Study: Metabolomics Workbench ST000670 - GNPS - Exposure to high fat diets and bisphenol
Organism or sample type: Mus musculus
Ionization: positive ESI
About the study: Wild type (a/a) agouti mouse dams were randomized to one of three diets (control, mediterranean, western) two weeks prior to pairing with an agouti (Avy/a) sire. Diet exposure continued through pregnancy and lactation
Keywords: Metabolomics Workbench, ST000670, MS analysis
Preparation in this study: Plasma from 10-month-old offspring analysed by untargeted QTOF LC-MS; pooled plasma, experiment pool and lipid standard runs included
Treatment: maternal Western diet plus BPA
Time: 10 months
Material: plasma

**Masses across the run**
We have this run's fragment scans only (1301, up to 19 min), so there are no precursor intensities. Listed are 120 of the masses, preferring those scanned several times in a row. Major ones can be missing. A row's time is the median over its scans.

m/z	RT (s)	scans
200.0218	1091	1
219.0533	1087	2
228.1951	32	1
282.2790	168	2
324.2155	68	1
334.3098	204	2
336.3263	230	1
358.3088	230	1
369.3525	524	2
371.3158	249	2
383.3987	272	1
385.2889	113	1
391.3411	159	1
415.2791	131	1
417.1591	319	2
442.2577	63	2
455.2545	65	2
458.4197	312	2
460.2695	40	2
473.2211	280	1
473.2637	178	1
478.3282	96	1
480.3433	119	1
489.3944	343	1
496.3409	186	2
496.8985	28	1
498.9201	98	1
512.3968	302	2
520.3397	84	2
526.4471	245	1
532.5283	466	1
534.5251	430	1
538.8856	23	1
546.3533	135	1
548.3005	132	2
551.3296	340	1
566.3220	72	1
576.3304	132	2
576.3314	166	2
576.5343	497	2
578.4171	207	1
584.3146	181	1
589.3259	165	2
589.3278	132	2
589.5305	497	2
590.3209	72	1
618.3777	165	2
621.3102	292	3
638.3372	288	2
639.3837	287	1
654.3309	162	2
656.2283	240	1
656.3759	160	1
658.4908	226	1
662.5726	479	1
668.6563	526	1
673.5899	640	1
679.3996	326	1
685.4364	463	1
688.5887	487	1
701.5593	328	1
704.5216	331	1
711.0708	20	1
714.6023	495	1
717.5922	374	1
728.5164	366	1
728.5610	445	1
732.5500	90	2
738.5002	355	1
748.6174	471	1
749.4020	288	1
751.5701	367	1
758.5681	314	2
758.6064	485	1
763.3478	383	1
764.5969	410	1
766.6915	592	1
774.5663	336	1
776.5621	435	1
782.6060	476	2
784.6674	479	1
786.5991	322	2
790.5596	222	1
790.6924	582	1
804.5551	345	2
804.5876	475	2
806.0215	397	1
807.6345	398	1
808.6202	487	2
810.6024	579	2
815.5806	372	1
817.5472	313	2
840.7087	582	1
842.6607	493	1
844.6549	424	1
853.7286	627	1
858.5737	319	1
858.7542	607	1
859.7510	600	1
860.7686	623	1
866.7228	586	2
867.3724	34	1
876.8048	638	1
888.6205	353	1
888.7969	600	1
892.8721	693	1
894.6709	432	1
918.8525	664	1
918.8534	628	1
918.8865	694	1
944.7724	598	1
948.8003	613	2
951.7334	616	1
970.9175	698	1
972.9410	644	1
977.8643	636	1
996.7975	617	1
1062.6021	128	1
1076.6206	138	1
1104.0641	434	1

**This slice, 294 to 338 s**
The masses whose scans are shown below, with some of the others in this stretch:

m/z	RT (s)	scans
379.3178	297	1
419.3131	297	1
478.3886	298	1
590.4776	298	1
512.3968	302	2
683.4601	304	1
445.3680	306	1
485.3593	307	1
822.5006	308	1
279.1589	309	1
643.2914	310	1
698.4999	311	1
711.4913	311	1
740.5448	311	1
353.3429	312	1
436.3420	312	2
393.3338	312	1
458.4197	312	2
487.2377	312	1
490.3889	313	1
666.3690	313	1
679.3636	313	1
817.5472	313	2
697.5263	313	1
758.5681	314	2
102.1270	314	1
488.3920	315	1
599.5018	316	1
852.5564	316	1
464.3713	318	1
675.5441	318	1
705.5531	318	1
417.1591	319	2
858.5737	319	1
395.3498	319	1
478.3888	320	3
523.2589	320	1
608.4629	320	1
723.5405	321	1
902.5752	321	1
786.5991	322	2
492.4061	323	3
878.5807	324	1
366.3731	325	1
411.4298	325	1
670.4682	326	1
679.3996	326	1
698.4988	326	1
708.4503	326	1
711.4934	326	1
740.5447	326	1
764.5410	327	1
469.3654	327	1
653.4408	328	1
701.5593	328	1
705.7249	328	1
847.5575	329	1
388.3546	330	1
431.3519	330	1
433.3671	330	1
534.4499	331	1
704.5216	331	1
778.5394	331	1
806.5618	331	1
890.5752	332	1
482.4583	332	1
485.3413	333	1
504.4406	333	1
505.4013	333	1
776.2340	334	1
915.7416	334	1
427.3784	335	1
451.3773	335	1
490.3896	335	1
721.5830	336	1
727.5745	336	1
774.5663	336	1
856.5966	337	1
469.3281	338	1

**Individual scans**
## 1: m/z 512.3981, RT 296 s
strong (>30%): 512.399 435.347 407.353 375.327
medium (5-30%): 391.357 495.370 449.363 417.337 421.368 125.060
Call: Ion C29H54NO6+, likely [M+NH4]+ of C29H50O6; structure open.
Annotated peaks:
m/z 125.060 C7H9O2+
m/z 375.327 C25H43O2+
m/z 391.357 C26H47O2+
m/z 407.353 C26H47O3+
m/z 417.337 C27H45O3+
m/z 421.368 C27H49O3+
m/z 435.347 C27H47O4+
m/z 449.363 C28H49O4+
m/z 495.370 C29H51O6+
m/z 512.399 C29H54NO6+ (precursor)

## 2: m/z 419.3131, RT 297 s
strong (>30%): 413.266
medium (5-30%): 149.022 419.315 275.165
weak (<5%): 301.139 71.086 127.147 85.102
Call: Ion formula probably C26H43O4+. A better scan would help confirm this. Much of the strong signal is not assigned to this ion.

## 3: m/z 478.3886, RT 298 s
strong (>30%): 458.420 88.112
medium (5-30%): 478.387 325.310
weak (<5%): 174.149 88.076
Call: Ion formula probably C29H52NO4+. A better scan would help confirm this.

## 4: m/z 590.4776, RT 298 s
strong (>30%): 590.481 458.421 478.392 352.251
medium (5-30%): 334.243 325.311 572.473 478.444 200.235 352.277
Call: Ion formula probably C33H68NO5S+. A better scan would help confirm this.
Possible structures for C33H67NO5S [M+H]+ (probability):
0.13 2-(hexadecanoylamino)-3-hydroxyheptadecane-1-sulfonic acid, CCCCCCCCCCCCCCCC(=O)NC(CS(=O)(=O)O)C(O)CCCCCCCCCCCCCC
0.04 3-hydroxy-2-(pentadecanoylamino)octadecane-1-sulfonic acid, CCCCCCCCCCCCCCCC(O)C(CS(=O)(=O)O)NC(=O)CCCCCCCCCCCCCC
0.83 other
Annotated peaks:
m/z 325.311 C21H41O2+
m/z 334.243 C17H36NO3S+
m/z 352.251 C17H38NO4S+
m/z 458.421 C27H56NO4+
m/z 478.392 C26H56NO4S+
m/z 478.444 C31H60NS+
m/z 572.473 C33H66NO4S+
m/z 590.481 C33H68NO5S+ (precursor)

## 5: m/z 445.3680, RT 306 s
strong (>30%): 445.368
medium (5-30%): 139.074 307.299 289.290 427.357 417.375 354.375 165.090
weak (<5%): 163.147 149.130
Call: The ion is C29H49O3+.
Annotated peaks:
m/z 163.147 C12H19+
m/z 165.090 C10H13O2+
m/z 289.290 C21H37+
m/z 307.299 C21H39O+
m/z 417.375 C28H49O2+
m/z 427.357 C29H47O2+
m/z 445.368 C29H49O3+ (precursor)

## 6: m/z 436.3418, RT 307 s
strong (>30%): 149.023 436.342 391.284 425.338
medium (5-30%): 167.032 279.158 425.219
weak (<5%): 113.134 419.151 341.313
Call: Ion C26H46NO4+, likely [M+NH4]+ of C26H42O4; structure open. Class: Benzene and substituted derivatives. A better scan would help confirm this.
Annotated peaks:
m/z 149.023 C8H5O3+
m/z 279.158 C16H23O4+
m/z 391.284 C24H39O4+
m/z 436.342 C26H46NO4+ (precursor)

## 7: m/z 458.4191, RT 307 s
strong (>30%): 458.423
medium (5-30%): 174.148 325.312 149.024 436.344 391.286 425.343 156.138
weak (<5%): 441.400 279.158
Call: Ion C27H56NO4+, likely [M+H]+ of C27H55NO4; structure open.

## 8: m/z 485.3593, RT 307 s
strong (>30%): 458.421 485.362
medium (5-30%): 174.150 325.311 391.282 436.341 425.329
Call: Ion formula probably C29H50NaO4+. This ion alone may not settle the call. Much of the strong signal is not assigned to this ion.

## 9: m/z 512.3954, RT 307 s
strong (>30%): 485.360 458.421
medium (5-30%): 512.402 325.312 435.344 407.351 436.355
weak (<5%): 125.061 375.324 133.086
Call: The ion is C29H54NO6+. A better scan would help confirm this. Much of the strong signal is not assigned to this ion.

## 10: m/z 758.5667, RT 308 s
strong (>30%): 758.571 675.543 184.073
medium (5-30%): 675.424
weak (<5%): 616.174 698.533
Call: Level 3: PC 34:2 | C42H80NO8P | [M+H]+.
Annotated peaks:
m/z 184.073 C5H15NO4P+
m/z 758.571 C42H81NO8P+ (precursor)

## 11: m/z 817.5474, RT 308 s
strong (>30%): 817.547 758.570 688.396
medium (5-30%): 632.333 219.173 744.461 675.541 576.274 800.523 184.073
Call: Ion formula probably C48H73N4O7+. A better scan would help confirm this.
Annotated peaks:
m/z 576.274 C32H38N3O7+
m/z 632.333 C36H46N3O7+
m/z 688.396 C40H54N3O7+
m/z 744.461 C44H62N3O7+
m/z 800.523 C48H70N3O7+
m/z 817.547 C48H73N4O7+ (precursor)

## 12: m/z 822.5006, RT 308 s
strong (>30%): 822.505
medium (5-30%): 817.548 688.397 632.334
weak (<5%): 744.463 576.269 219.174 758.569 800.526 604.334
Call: Ion formula probably C48H69N3NaO7+. This ion alone may not settle the call.
Annotated peaks:
m/z 604.334 C33H47N3NaO6+
m/z 822.505 C48H69N3NaO7+ (precursor)

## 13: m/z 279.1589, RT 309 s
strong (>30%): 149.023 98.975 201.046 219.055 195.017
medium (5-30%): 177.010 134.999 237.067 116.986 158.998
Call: Ion formula probably C16H23O4+. Much of the strong signal is not assigned to this ion.

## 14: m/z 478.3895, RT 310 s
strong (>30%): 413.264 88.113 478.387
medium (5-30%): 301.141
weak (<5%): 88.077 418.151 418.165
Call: Ion formula probably C29H52NO4+. A better scan would help confirm this.

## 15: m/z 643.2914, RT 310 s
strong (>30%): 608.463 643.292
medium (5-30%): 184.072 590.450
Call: Ion formula probably C33H50NaO7P2+. A better scan would help confirm this. Much of the strong signal is not assigned to this ion.

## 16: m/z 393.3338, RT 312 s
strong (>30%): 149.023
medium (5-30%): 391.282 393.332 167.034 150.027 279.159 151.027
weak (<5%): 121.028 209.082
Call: Ion formula probably C25H45O3+. Possibly formed in the source.

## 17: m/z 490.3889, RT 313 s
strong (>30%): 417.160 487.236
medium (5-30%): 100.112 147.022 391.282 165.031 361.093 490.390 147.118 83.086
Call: Ion formula probably C30H52NO4+. A better scan would help confirm this. Much of the strong signal is not assigned to this ion.

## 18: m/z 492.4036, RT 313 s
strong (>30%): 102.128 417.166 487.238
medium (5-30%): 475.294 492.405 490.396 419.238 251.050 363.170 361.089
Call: Tentatively CCCCCCNC(=O)CCC(C)C1CCC2C3C(O)CC4CC(O)CCC4(C)C3CC(O)C12C or a related isomer (C30H53NO4, [M+H]+). Much of the strong signal is not assigned to this ion.

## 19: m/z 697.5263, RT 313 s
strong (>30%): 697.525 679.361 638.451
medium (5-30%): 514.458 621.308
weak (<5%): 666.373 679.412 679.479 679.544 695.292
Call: The ion is C37H75N2NaO6P+. A better scan would help confirm this.

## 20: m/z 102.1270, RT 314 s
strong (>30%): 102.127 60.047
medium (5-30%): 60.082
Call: Ion formula probably C6H16N+.

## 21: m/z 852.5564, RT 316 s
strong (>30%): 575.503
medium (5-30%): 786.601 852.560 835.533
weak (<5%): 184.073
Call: phosphatidylinositol; PI 34:2; C43H79O13P; [M+NH4]+. Sum composition; the individual chains are not resolved.
Annotated peaks:
m/z 575.503 C37H67O4+
m/z 835.533 C43H80O13P+
m/z 852.560 C43H83NO13P+ (precursor)

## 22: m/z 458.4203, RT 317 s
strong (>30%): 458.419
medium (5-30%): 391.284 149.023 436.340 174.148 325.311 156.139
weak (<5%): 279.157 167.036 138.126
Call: Ion C27H56NO4+, likely [M+H]+ of C27H55NO4; structure open.

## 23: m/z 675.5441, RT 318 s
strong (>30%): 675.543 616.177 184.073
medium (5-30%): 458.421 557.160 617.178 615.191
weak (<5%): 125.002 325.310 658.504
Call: [M+H]+ of SM 32:1;O2, C37H75N2O6P (rule-based lipid annotation).
Annotated peaks:
m/z 184.073 C5H15NO4P+
m/z 675.543 C37H76N2O6P+ (precursor)

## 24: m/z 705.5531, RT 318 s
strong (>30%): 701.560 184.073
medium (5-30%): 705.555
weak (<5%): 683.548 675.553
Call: Ion formula probably C38H78N2O7P+. Much of the strong signal is not assigned to this ion.

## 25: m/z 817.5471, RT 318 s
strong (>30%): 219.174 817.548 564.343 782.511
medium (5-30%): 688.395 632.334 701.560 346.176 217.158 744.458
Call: Ion C48H73N4O7+, likely [M+NH4]+ of C48H69N3O7; structure open. Class: Benzene and substituted derivatives.
Possible structures for C48H69N3O7 [M+NH4]+ (probability):
0.12 CC(C)(C)c1cc(Cn2c(=O)n(Cc3cc(C(C)(C)C)c(O)c(C(C)(C)C)c3)c(=O)n(C(O)c3cc(C(C)(C)C)c(O)c(C(C)(C)C)c3)c2=O)cc(C(C)(C)C)c1O (in silico)
0.04 CC(C)(C)c1cc(Cn2c(=O)n(Cc3cc(C(C)(C)C)c(O)c(C(C)(C)C)c3)c(=O)n(Cc3cc(C(C)(C)C)c(O)c(C(C)(C)CO)c3)c2=O)cc(C(C)(C)C)c1O (in silico)
0.84 other
Annotated peaks:
m/z 217.158 C15H21O+
m/z 219.174 C15H23O+
m/z 346.176 C18H24N3O4+
m/z 564.343 C33H46N3O5+
m/z 632.334 C36H46N3O7+
m/z 688.395 C40H54N3O7+
m/z 701.560 C46H73N2O3+
m/z 744.458 C44H62N3O7+
m/z 782.511 C48H68N3O6+
m/z 817.548 C48H73N4O7+ (precursor)

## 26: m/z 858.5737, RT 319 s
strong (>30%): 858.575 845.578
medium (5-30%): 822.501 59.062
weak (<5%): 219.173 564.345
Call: Ion formula probably C50H76N5O7+. This ion alone may not settle the call.

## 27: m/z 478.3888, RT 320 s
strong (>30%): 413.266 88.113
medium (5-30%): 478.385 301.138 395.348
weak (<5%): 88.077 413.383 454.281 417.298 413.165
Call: Ion formula probably C29H52NO4+. A better scan would help confirm this. Much of the strong signal is not assigned to this ion.

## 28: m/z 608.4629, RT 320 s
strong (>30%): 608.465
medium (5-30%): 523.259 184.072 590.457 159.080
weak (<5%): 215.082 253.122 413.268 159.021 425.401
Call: Level 3: LPC 24:0 | C32H66NO7P | [M+H]+. Branching and the place of the chain on the backbone are not determined.
Annotated peaks:
m/z 159.021 C6H8O3P+
m/z 159.080 C11H11O+
m/z 184.072 C5H15NO4P+
m/z 413.268 C19H42O7P+
m/z 590.457 C32H65NO6P+
m/z 608.465 C32H67NO7P+ (precursor)

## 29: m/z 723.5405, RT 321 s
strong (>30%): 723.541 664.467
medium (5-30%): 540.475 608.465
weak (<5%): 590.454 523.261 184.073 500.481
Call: Tentatively the lipid SM 34:2;O2 (C39H77N2O6P, [M+Na]+).
Annotated peaks:
m/z 664.467 C36H68NNaO6P+
m/z 723.541 C39H77N2NaO6P+ (precursor)

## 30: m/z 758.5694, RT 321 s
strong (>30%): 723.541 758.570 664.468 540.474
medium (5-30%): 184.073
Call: Ion formula probably C42H81NO8P+. A better scan would help confirm this.

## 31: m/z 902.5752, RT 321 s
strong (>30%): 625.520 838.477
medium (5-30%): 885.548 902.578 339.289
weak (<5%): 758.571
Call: PI 38:5, C47H81O13P, [M+NH4]+; phosphatidylinositol by its class-specific fragments. Only the total of carbons and double bonds is known.
Annotated peaks:
m/z 339.289 C21H39O3+
m/z 885.548 C47H82O13P+
m/z 902.578 C47H85NO13P+ (precursor)

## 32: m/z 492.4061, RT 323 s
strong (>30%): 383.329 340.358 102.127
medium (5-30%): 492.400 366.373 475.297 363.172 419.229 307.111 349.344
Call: Ion formula probably C30H54NO4+.
Annotated peaks:
m/z 102.127 C6H16N+
m/z 340.358 C22H46NO+
m/z 349.344 C24H45O+
m/z 366.373 C24H48NO+
m/z 383.329 C27H43O+
m/z 492.400 C30H54NO4+ (precursor)

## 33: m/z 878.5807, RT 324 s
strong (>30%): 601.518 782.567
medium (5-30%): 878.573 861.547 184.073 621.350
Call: The ion is C45H85NO13P+. Class: Glycerophospholipids.
Annotated peaks:
m/z 184.073 C5H15NO4P+
m/z 601.518 C39H69O4+
m/z 861.547 C45H82O13P+
m/z 878.573 C45H85NO13P+ (precursor)

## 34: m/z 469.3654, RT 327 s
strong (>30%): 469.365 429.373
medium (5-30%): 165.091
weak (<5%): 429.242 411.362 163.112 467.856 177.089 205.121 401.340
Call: Ion C29H50NaO3+, likely [M+Na]+ of C29H50O3; structure open.
Possible structures for C29H50O3 [M+Na]+ (probability):
0.15 Cc1c(O)c(C)c2c(c1CO)OC(C)(CCCC(C)CCCC(C)CCCC(C)C)CC2
0.10 13-hydroxy-alpha-tocopherol, Cc1c(C)c2c(c(C)c1O)CCC(C)(CCCC(C)CCCC(C)CCCC(C)CO)O2
0.09 Tocopherylquinone, CC1=C(C)C(=O)C(CCC(C)(O)CCCC(C)CCCC(C)CCCC(C)C)=C(C)C1=O
0.07 Cc1c(C)c2c(c(C)c1O)CCC(C)(CCCC(C)CCCC(C)CCCC(C)(C)O)O2
0.59 other
Annotated peaks:
m/z 163.112 C11H15O+
m/z 165.091 C10H13O2+
m/z 469.365 C29H50NaO3+ (precursor)

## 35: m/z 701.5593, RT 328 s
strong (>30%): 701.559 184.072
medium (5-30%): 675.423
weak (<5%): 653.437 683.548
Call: SM 34:2;O2, C39H77N2O6P, [M+H]+; sphingomyelin by its class-specific fragments.
Annotated peaks:
m/z 184.072 C5H15NO4P+
m/z 701.559 C39H78N2O6P+ (precursor)

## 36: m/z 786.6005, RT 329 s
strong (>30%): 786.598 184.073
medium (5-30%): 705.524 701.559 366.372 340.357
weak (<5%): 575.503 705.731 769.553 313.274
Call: Fragments are those of a phosphatidylcholine. Mass fits PC 36:2, C44H84NO8P, as [M+H]+.
Annotated peaks:
m/z 184.073 C5H15NO4P+
m/z 313.274 C19H37O3+
m/z 340.357 C22H46NO+
m/z 366.372 C24H48NO+
m/z 575.503 C37H67O4+
m/z 705.524 C42H74O6P+
m/z 786.598 C44H85NO8P+ (precursor)

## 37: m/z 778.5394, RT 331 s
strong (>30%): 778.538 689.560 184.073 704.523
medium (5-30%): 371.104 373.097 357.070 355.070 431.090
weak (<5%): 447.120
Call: Level 3: PC 36:6 | C44H76NO8P | [M+H]+.
Annotated peaks:
m/z 184.073 C5H15NO4P+
m/z 371.104 C20H20O5P+
m/z 778.538 C44H77NO8P+ (precursor)

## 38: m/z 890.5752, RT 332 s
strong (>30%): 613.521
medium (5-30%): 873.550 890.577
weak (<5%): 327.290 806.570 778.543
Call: phosphatidylinositol; PI 37:4; C46H81O13P; [M+NH4]+.
Annotated peaks:
m/z 327.290 C20H39O3+
m/z 613.521 C40H69O4+
m/z 873.550 C46H82O13P+
m/z 890.577 C46H85NO13P+ (precursor)

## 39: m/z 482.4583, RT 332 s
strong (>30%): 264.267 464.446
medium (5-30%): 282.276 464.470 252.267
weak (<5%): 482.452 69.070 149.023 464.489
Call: C30H59NO3, [M+H]+: Cer 18:1;O2/12:0 or an isomer (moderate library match).
Annotated peaks:
m/z 252.267 C17H34N+
m/z 264.267 C18H34N+
m/z 464.446 C30H58NO2+
m/z 482.452 C30H60NO3+ (precursor)

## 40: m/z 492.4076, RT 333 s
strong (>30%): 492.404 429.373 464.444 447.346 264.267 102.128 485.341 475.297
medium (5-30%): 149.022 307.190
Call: Small ions: 102.128 C6H16N+. No formula scored well. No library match.

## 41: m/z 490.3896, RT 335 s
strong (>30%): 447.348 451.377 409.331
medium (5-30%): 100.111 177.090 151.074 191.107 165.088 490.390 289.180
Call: Ion formula probably C30H52NO4+.
Annotated peaks:
m/z 100.111 C6H14N+
m/z 191.107 C12H15O2+
m/z 289.180 C18H25O3+
m/z 409.331 C25H45O4+
m/z 447.348 C28H47O4+
m/z 451.377 C28H51O4+
m/z 490.390 C30H52NO4+ (precursor)

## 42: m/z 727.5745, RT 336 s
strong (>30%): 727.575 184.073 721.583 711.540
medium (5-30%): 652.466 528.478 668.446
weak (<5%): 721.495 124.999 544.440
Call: Level 3: SM 36:3;O2 | C41H79N2O6P | [M+H]+.
Annotated peaks:
m/z 184.073 C5H15NO4P+
m/z 528.478 C35H62NO2+
m/z 711.540 C40H76N2O6P+
m/z 727.575 C41H80N2O6P+ (precursor)

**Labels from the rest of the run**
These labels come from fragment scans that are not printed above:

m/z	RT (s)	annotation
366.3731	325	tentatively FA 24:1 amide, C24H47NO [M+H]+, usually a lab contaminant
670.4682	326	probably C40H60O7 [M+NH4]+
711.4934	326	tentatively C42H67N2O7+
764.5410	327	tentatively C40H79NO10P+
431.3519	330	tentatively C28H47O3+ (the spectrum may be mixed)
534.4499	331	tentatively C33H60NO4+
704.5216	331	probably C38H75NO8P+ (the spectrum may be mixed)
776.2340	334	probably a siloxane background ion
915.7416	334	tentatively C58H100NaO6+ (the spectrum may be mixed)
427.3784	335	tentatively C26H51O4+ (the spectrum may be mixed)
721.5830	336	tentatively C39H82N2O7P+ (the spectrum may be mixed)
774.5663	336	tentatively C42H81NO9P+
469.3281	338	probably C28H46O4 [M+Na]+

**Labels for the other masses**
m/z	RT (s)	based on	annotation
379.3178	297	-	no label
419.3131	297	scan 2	tentatively C26H43O4+ (the spectrum may be mixed)
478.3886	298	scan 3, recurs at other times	tentatively C29H52NO4+ (perhaps background, or a peak's tail)
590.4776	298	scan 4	tentatively C33H68NO5S+
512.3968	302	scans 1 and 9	probably C29H50O6 [M+NH4]+
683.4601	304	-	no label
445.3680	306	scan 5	C29H49O3+
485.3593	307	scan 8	tentatively C29H50NaO4+ (the spectrum may be mixed)
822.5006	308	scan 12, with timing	probably [M+Na]+ of the molecule that gives 817.5472 (C48H69N3O7)
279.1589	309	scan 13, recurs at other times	tentatively C16H23O4+ (the spectrum may be mixed) (perhaps background, or a peak's tail)
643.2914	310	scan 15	tentatively C33H50NaO7P2+ (the spectrum may be mixed)
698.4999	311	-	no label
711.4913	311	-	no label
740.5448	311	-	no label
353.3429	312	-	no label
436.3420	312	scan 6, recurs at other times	probably C26H42O4 [M+NH4]+ (perhaps background, or a peak's tail)
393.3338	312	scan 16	tentatively C25H45O3+
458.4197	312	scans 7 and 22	probably C27H55NO4 [M+H]+
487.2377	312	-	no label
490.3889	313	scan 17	tentatively C30H52NO4+ (the spectrum may be mixed)
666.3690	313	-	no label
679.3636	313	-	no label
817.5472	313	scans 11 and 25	probably C48H69N3O7 [M+NH4]+
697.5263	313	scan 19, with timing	probably [M+Na]+ of the molecule that gives 675.5441 (SM 32:1;O2)
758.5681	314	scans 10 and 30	PC 34:2, C42H80NO8P [M+H]+
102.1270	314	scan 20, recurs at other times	tentatively C6H16N+ (perhaps background, or a peak's tail)
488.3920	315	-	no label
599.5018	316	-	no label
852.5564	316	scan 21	PI 34:2, C43H79O13P [M+NH4]+
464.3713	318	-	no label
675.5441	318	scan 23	SM 32:1;O2, C37H75N2O6P [M+H]+
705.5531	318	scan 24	tentatively C38H78N2O7P+ (the spectrum may be mixed)
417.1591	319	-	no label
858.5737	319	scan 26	tentatively C50H76N5O7+
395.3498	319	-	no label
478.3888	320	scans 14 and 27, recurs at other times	tentatively C29H52NO4+ (perhaps background, or a peak's tail)
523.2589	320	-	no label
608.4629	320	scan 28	LPC 24:0, C32H66NO7P [M+H]+
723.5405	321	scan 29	tentatively SM 34:2;O2, C39H77N2O6P [M+Na]+
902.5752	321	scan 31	PI 38:5, C47H81O13P [M+NH4]+
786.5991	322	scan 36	PC 36:2, C44H84NO8P [M+H]+
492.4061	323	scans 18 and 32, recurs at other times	tentatively CCCCCCNC(=O)CCC(C)C1CCC2C3C(O)CC4CC(O)CCC4(C)C3CC(O)C12C or an isomer, C30H53NO4 [M+H]+ (the spectrum may be mixed) (perhaps background, or a peak's tail)
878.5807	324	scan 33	C45H85NO13P+
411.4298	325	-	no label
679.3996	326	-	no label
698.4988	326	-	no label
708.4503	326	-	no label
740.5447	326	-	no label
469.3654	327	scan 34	probably C29H50O3 [M+Na]+
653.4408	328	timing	probably [M+H]+ of the molecule that gives 670.4682 (C40H60O7)
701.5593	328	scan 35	SM 34:2;O2, C39H77N2O6P [M+H]+
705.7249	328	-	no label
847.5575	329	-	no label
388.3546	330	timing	probably [M+Na]+ of the molecule that gives 366.3731 (tentatively FA 24:1 amide), usually a lab contaminant
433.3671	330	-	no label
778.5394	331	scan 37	PC 36:6, C44H76NO8P [M+H]+
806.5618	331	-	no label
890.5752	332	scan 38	PI 37:4, C46H81O13P [M+NH4]+
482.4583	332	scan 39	tentatively Cer 18:1;O2/12:0 or an isomer, C30H59NO3 [M+H]+
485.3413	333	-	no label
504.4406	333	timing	probably [M+Na]+ of the molecule that gives 482.4583 (tentatively Cer 18:1;O2/12:0 or an isomer)
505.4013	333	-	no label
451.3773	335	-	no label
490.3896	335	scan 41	tentatively C30H52NO4+
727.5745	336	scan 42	SM 36:3;O2, C41H79N2O6P [M+H]+
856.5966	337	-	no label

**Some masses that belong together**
- At 313 s, 2 masses probably come from one molecule, C48H69N3O7: 817.5472 [M+NH4]+ and 822.5006 [M+Na]+.
- At 318 s, 2 masses probably come from one molecule, SM 32:1;O2 (C37H75N2O6P): 675.5441 [M+H]+ and 697.5263 [M+Na]+.
- At 325 s, 2 masses probably come from one molecule, tentatively FA 24:1 amide (C24H47NO), usually a lab contaminant: 366.3731 [M+H]+ and 388.3546 [M+Na]+.
- At 326 s, 2 masses probably come from one molecule, C40H60O7: 670.4682 [M+NH4]+ and 653.4408 [M+H]+.
- At 332 s, 2 masses probably come from one molecule, tentatively Cer 18:1;O2/12:0 or an isomer (C30H59NO3): 482.4583 [M+H]+ and 504.4406 [M+Na]+.